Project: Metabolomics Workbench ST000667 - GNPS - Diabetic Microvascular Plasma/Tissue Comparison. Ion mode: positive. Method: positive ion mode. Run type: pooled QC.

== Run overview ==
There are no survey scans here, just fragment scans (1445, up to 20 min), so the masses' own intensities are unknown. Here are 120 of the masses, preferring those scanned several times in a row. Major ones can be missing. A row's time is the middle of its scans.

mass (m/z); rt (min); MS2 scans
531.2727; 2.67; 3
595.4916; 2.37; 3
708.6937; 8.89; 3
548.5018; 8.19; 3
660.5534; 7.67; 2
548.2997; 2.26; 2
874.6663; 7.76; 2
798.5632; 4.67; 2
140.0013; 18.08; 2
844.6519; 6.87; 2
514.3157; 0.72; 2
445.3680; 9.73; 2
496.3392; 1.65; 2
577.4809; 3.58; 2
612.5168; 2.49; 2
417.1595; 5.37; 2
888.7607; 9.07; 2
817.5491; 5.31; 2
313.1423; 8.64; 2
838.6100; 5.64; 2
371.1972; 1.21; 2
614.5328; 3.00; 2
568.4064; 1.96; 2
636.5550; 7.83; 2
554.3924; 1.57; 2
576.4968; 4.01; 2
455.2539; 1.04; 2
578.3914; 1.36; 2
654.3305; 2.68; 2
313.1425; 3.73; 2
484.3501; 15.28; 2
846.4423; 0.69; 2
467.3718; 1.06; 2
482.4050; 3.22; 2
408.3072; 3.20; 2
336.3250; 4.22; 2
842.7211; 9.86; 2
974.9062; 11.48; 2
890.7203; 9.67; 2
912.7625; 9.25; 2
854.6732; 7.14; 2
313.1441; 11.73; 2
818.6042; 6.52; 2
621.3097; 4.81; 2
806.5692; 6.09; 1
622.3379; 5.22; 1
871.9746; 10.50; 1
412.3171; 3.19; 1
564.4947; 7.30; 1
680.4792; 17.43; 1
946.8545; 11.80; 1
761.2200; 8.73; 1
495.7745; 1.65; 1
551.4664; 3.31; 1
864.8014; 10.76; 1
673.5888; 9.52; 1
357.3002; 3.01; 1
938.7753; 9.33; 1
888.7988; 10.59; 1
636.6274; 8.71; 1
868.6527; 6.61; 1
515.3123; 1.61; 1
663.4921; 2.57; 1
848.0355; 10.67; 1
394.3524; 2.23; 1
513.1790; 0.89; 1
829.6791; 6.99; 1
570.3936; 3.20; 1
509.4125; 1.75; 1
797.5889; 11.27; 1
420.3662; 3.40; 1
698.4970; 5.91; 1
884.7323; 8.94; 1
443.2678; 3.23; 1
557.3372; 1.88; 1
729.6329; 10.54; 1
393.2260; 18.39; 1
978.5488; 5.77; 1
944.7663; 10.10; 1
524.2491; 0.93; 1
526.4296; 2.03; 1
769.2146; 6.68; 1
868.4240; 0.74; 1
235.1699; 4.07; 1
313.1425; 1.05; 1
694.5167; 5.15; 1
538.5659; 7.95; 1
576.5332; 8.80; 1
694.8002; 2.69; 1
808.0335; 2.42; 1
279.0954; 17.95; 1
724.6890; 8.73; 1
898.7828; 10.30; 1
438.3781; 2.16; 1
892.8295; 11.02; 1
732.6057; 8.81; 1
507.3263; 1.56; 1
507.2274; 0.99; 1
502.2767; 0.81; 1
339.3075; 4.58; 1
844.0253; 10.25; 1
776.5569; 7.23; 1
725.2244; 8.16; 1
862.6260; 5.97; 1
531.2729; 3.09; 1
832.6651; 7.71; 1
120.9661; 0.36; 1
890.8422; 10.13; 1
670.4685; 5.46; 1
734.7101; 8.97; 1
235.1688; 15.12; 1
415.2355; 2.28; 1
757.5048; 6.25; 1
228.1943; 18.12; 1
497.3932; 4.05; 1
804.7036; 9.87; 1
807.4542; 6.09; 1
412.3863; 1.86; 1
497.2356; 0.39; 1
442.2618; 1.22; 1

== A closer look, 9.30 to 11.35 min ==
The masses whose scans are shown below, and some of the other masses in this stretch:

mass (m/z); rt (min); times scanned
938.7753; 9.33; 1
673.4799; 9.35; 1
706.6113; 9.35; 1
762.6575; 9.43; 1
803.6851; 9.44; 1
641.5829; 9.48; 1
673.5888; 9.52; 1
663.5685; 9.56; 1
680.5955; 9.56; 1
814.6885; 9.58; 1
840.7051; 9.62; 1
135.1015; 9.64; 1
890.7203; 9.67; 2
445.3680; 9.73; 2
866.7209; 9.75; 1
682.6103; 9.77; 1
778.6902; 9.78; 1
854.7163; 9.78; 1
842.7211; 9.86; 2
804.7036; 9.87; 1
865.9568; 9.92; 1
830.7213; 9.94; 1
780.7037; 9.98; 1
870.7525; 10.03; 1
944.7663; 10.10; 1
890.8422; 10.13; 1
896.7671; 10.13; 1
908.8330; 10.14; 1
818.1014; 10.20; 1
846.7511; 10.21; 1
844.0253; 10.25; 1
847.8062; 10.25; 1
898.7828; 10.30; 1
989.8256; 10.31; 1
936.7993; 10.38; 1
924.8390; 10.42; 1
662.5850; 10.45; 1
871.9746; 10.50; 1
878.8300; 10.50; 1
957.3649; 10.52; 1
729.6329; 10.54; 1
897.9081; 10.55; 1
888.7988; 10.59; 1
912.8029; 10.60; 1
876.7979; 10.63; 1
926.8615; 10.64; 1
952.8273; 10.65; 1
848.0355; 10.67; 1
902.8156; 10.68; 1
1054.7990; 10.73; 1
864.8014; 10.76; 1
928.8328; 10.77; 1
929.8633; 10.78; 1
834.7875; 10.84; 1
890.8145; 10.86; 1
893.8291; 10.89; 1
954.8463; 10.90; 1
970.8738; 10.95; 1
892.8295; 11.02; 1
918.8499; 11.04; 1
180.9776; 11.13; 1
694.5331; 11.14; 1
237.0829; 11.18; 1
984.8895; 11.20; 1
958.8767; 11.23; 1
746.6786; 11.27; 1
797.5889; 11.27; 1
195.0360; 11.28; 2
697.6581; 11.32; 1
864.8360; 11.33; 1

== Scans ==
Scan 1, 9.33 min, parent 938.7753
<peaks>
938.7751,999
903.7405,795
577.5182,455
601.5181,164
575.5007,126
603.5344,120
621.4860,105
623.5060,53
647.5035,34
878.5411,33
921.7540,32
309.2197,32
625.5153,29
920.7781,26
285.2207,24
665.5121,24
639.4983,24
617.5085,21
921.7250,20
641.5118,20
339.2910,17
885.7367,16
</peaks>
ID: Neutral losses: H2O + NH3 to 903.7405. Best ion formula, uncertain: C59H102NO7+. The selected precursor is its M+2 isotope peak.

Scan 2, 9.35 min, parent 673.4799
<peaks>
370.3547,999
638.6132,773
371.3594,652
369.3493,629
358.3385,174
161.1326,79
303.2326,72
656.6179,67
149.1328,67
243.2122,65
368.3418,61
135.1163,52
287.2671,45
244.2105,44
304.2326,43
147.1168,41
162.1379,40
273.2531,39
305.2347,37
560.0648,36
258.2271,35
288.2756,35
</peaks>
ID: Low-mass fragments fit 161.1326 C12H17+, 149.1328 C11H17+.

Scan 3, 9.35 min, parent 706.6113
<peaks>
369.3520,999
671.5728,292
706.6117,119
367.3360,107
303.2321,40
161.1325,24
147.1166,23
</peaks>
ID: Fragment formulas: 369.3520 C27H45+, 367.3360 C27H43+, 303.2321 C20H31O2+. [M+NH4]+ of CE 20:4;O, C47H76O3. (p = 0.99)

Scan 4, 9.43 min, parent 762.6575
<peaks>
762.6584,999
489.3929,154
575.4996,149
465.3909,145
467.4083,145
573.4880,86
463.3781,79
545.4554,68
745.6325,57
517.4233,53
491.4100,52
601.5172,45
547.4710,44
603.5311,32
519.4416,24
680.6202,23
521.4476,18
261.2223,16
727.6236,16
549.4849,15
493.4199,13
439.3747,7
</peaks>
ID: Level 3: TG 44:3 | C47H84O6 | [M+NH4]+.

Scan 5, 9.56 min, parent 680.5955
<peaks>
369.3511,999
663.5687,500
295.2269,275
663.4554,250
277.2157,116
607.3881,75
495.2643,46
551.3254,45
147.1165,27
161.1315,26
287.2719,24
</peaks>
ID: The ion is C45H78NO3+. Another ion of the same compound would help confirm this. (p = 0.94)

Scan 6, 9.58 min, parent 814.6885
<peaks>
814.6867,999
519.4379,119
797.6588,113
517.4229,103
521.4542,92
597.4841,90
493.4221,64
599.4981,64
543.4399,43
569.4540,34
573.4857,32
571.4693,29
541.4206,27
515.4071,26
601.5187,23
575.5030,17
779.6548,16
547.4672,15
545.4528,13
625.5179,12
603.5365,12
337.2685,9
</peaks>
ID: Formula only (level 4): ion C51H92NO6+; adduct uncertain.

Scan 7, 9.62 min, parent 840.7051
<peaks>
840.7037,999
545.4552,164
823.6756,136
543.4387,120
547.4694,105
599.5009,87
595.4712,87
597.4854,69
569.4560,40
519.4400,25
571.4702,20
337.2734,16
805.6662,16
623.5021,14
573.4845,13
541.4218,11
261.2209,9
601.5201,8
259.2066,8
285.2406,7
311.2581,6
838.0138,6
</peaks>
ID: Fragments: 595.4712 C39H63O4+, 569.4560 C37H61O4+, 545.4552 C35H61O4+. Precursor ion composition C53H94NO6+; no structure assigned.

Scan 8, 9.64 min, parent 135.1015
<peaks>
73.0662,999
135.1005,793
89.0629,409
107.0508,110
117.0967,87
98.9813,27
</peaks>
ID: Best ion formula, uncertain: C6H15O3+. The call may need more than this one scan.

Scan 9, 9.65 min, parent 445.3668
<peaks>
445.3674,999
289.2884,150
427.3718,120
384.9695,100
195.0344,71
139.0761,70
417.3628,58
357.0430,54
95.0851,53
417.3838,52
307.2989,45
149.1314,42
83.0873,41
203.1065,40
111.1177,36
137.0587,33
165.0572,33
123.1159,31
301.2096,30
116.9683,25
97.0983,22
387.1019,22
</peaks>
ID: Assigned product ions: 289.2884 C21H37+, 139.0761 C8H11O2+. Best ion formula, uncertain: C29H49O3+.

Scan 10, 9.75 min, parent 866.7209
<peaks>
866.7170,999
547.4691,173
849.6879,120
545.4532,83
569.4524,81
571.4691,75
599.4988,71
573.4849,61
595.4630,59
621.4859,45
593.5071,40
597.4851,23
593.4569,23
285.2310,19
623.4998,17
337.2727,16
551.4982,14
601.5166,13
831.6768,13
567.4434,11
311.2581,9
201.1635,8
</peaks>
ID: The ion is best explained as C55H96NO6+.

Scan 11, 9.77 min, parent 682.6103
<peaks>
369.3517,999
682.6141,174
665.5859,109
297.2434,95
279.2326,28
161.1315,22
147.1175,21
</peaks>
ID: Assigned ions: 665.5859 C45H77O3+, 369.3517 C27H45+, 297.2434 C18H33O3+. [M+NH4]+ of CE 18:2;O, C45H76O3. (p = 0.99)

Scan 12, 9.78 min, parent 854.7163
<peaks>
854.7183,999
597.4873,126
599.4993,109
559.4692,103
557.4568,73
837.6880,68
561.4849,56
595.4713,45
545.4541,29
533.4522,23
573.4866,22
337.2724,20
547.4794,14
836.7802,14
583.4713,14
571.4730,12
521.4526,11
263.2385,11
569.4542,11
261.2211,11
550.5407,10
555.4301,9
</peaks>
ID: Assigned ions: 597.4873 C39H65O4+, 595.4713 C39H63O4+, 557.4568 C36H61O4+. Precursor ion composition C54H96NO6+; no structure assigned.

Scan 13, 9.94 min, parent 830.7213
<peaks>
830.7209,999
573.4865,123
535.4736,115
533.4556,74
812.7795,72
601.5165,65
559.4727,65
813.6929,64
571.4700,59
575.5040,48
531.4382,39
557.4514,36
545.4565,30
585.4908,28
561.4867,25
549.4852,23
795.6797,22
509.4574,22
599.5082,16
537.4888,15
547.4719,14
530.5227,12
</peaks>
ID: Assigned product ions: 573.4865 C37H65O4+, 535.4736 C34H63O4+, 533.4556 C34H61O4+. Lipid: TG 49:4 (C52H92O6, [M+NH4]+).

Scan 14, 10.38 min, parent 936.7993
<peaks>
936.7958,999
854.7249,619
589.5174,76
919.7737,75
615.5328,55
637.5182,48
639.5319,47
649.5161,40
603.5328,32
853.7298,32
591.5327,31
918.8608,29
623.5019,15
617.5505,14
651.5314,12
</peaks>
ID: Formula only (level 4): ion C60H106NO6+; adduct uncertain.

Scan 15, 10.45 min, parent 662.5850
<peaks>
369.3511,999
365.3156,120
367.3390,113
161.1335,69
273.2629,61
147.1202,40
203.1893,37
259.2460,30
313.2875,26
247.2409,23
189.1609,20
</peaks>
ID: Lipid: CE 18:4 (C45H72O2, [M+NH4]+).

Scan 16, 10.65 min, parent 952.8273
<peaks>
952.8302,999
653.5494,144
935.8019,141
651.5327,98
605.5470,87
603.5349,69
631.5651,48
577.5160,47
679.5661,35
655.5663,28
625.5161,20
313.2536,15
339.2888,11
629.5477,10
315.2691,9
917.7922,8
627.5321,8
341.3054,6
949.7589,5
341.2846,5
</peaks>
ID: Level 3: TG 58:6 | C61H106O6 | [M+NH4]+.

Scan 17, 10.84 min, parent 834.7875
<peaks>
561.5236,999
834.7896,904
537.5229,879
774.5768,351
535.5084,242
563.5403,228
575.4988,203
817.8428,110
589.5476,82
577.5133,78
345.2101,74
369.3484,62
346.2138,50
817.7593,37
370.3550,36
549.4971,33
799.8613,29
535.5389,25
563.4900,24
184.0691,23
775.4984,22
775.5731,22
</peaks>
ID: Assigned product ions: 561.5236 C37H69O3+, 537.5229 C35H69O3+, 535.5084 C35H67O3+. Likely formula C53H100O5 ([M+NH4]+, ion C53H104NO5+). (p = 0.97) Class: Glycerolipids.

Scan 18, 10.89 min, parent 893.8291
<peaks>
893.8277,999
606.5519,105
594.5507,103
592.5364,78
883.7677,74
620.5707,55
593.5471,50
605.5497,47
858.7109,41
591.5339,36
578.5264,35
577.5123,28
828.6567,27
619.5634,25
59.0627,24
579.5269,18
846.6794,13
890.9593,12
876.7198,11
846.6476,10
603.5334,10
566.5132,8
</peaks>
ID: Best ion formula, uncertain: C56H110NO6+. The selected precursor is its M+1 isotope peak.

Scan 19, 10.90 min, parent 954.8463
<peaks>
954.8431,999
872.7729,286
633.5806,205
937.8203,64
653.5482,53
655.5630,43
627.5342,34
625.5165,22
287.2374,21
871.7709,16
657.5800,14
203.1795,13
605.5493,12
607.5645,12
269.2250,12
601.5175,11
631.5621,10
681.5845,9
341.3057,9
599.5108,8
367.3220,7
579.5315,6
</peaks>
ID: Fragments: 937.8203 C61H109O6+, 872.7729 C55H102NO6+, 657.5800 C43H77O4+, 633.5806 C41H77O4+, 627.5342 C41H71O4+, 287.2374 C20H31O+. Precursor ion composition C61H112NO6+; no structure assigned.

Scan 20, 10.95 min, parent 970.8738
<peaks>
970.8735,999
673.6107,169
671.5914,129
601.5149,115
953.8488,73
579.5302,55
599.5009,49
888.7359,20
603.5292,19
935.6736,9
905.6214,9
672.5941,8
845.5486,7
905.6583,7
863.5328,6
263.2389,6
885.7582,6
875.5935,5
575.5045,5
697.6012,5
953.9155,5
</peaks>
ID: Precursor ion composition C62H116NO6+; no structure assigned.

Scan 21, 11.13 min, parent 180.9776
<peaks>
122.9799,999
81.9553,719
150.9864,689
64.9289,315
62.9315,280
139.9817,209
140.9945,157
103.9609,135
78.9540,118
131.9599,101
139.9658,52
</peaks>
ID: Likely inorganic or metal-containing ion. (p = 0.80)

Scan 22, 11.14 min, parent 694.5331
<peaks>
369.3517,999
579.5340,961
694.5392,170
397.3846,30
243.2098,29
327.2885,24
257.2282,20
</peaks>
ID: Tentatively the lipid PA 34:0 (C37H73O8P, [M+NH4]+). (p = 0.68)

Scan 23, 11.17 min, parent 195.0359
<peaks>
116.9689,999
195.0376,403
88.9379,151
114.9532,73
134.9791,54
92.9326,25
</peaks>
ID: Likely inorganic or metal-containing ion. (p = 0.80)

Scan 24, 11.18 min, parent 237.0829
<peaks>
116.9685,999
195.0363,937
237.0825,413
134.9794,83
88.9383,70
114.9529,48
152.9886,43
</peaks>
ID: Likely inorganic or metal-containing ion. (p = 0.93)

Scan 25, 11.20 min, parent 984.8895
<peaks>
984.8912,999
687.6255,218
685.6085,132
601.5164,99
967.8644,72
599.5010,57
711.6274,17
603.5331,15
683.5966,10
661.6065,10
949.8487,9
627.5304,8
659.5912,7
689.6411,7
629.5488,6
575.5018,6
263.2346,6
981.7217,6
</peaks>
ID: The ion is best explained as C63H118NO6+.

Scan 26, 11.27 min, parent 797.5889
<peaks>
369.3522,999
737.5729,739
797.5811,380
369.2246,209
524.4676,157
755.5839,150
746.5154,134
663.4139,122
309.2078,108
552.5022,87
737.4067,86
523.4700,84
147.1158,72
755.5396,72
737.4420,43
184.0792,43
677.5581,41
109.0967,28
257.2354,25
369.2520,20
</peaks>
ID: Neutral losses: C2H2O to 755.5839, C2H4O2 to 737.5729.

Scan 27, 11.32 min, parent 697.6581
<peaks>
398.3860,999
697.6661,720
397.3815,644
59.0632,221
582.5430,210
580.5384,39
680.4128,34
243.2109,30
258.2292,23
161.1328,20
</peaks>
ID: Ranked ion formulas (unconfirmed): C46H85N2O2+ 0.59.

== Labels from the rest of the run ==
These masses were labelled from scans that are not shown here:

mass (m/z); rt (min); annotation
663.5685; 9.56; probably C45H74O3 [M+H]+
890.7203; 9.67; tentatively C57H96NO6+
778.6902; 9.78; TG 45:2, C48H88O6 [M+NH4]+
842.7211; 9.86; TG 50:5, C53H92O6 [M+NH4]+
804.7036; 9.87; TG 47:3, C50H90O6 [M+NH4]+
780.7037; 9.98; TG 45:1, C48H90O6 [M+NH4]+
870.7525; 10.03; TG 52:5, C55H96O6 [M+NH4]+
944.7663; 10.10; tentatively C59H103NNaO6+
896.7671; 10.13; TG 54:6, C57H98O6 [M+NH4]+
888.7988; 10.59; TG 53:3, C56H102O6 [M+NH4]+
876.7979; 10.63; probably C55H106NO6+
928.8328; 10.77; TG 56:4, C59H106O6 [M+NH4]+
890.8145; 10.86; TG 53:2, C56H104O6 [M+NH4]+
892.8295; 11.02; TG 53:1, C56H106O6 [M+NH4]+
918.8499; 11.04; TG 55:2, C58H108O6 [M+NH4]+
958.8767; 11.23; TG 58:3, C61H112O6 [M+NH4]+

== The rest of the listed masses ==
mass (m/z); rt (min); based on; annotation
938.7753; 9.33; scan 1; perhaps an isotope peak of C59H102NO7+
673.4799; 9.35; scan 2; not assigned
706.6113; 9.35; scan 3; CE 20:4;O, C47H76O3 [M+NH4]+
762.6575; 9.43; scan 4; TG 44:3, C47H84O6 [M+NH4]+
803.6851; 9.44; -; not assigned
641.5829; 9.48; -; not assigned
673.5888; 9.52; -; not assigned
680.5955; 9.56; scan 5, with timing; probably [M+NH4]+ of the molecule that gives 663.5685 (C45H74O3)
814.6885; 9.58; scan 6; C51H92NO6+
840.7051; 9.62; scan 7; C53H94NO6+
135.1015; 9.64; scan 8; tentatively C6H15O3+
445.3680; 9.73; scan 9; tentatively C29H49O3+
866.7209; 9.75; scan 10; C55H96NO6+
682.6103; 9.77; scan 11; CE 18:2;O, C45H76O3 [M+NH4]+
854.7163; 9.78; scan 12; C54H96NO6+
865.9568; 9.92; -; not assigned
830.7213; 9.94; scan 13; TG 49:4, C52H92O6 [M+NH4]+
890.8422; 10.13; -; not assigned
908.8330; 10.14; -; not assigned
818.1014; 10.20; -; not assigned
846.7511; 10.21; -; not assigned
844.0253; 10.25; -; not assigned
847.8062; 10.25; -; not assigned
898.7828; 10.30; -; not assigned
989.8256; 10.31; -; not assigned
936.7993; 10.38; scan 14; C60H106NO6+
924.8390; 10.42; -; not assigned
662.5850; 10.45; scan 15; CE 18:4, C45H72O2 [M+NH4]+
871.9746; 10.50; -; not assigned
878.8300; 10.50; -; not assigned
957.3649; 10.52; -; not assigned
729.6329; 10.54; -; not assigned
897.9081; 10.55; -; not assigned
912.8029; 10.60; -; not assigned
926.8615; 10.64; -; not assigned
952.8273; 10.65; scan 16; TG 58:6, C61H106O6 [M+NH4]+
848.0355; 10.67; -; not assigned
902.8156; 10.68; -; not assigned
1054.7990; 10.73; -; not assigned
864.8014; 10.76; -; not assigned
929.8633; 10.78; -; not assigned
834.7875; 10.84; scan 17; probably C53H100O5 [M+NH4]+
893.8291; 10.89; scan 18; perhaps an isotope peak of C56H110NO6+
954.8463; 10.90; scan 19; C61H112NO6+
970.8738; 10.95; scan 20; C62H116NO6+
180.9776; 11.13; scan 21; probably an inorganic or metal-containing ion
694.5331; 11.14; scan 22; tentatively PA 34:0, C37H73O8P [M+NH4]+
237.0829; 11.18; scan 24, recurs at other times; probably an inorganic or metal-containing ion (perhaps background, or a peak's tail)
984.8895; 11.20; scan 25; C63H118NO6+
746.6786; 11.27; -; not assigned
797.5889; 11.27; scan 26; not assigned
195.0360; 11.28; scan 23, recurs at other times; probably an inorganic or metal-containing ion (perhaps background, or a peak's tail)
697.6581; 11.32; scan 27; not assigned
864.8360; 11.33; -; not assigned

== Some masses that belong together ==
- At 9.56 min, 2 masses probably come from one molecule, C45H74O3: 663.5685 [M+H]+ and 680.5955 [M+NH4]+.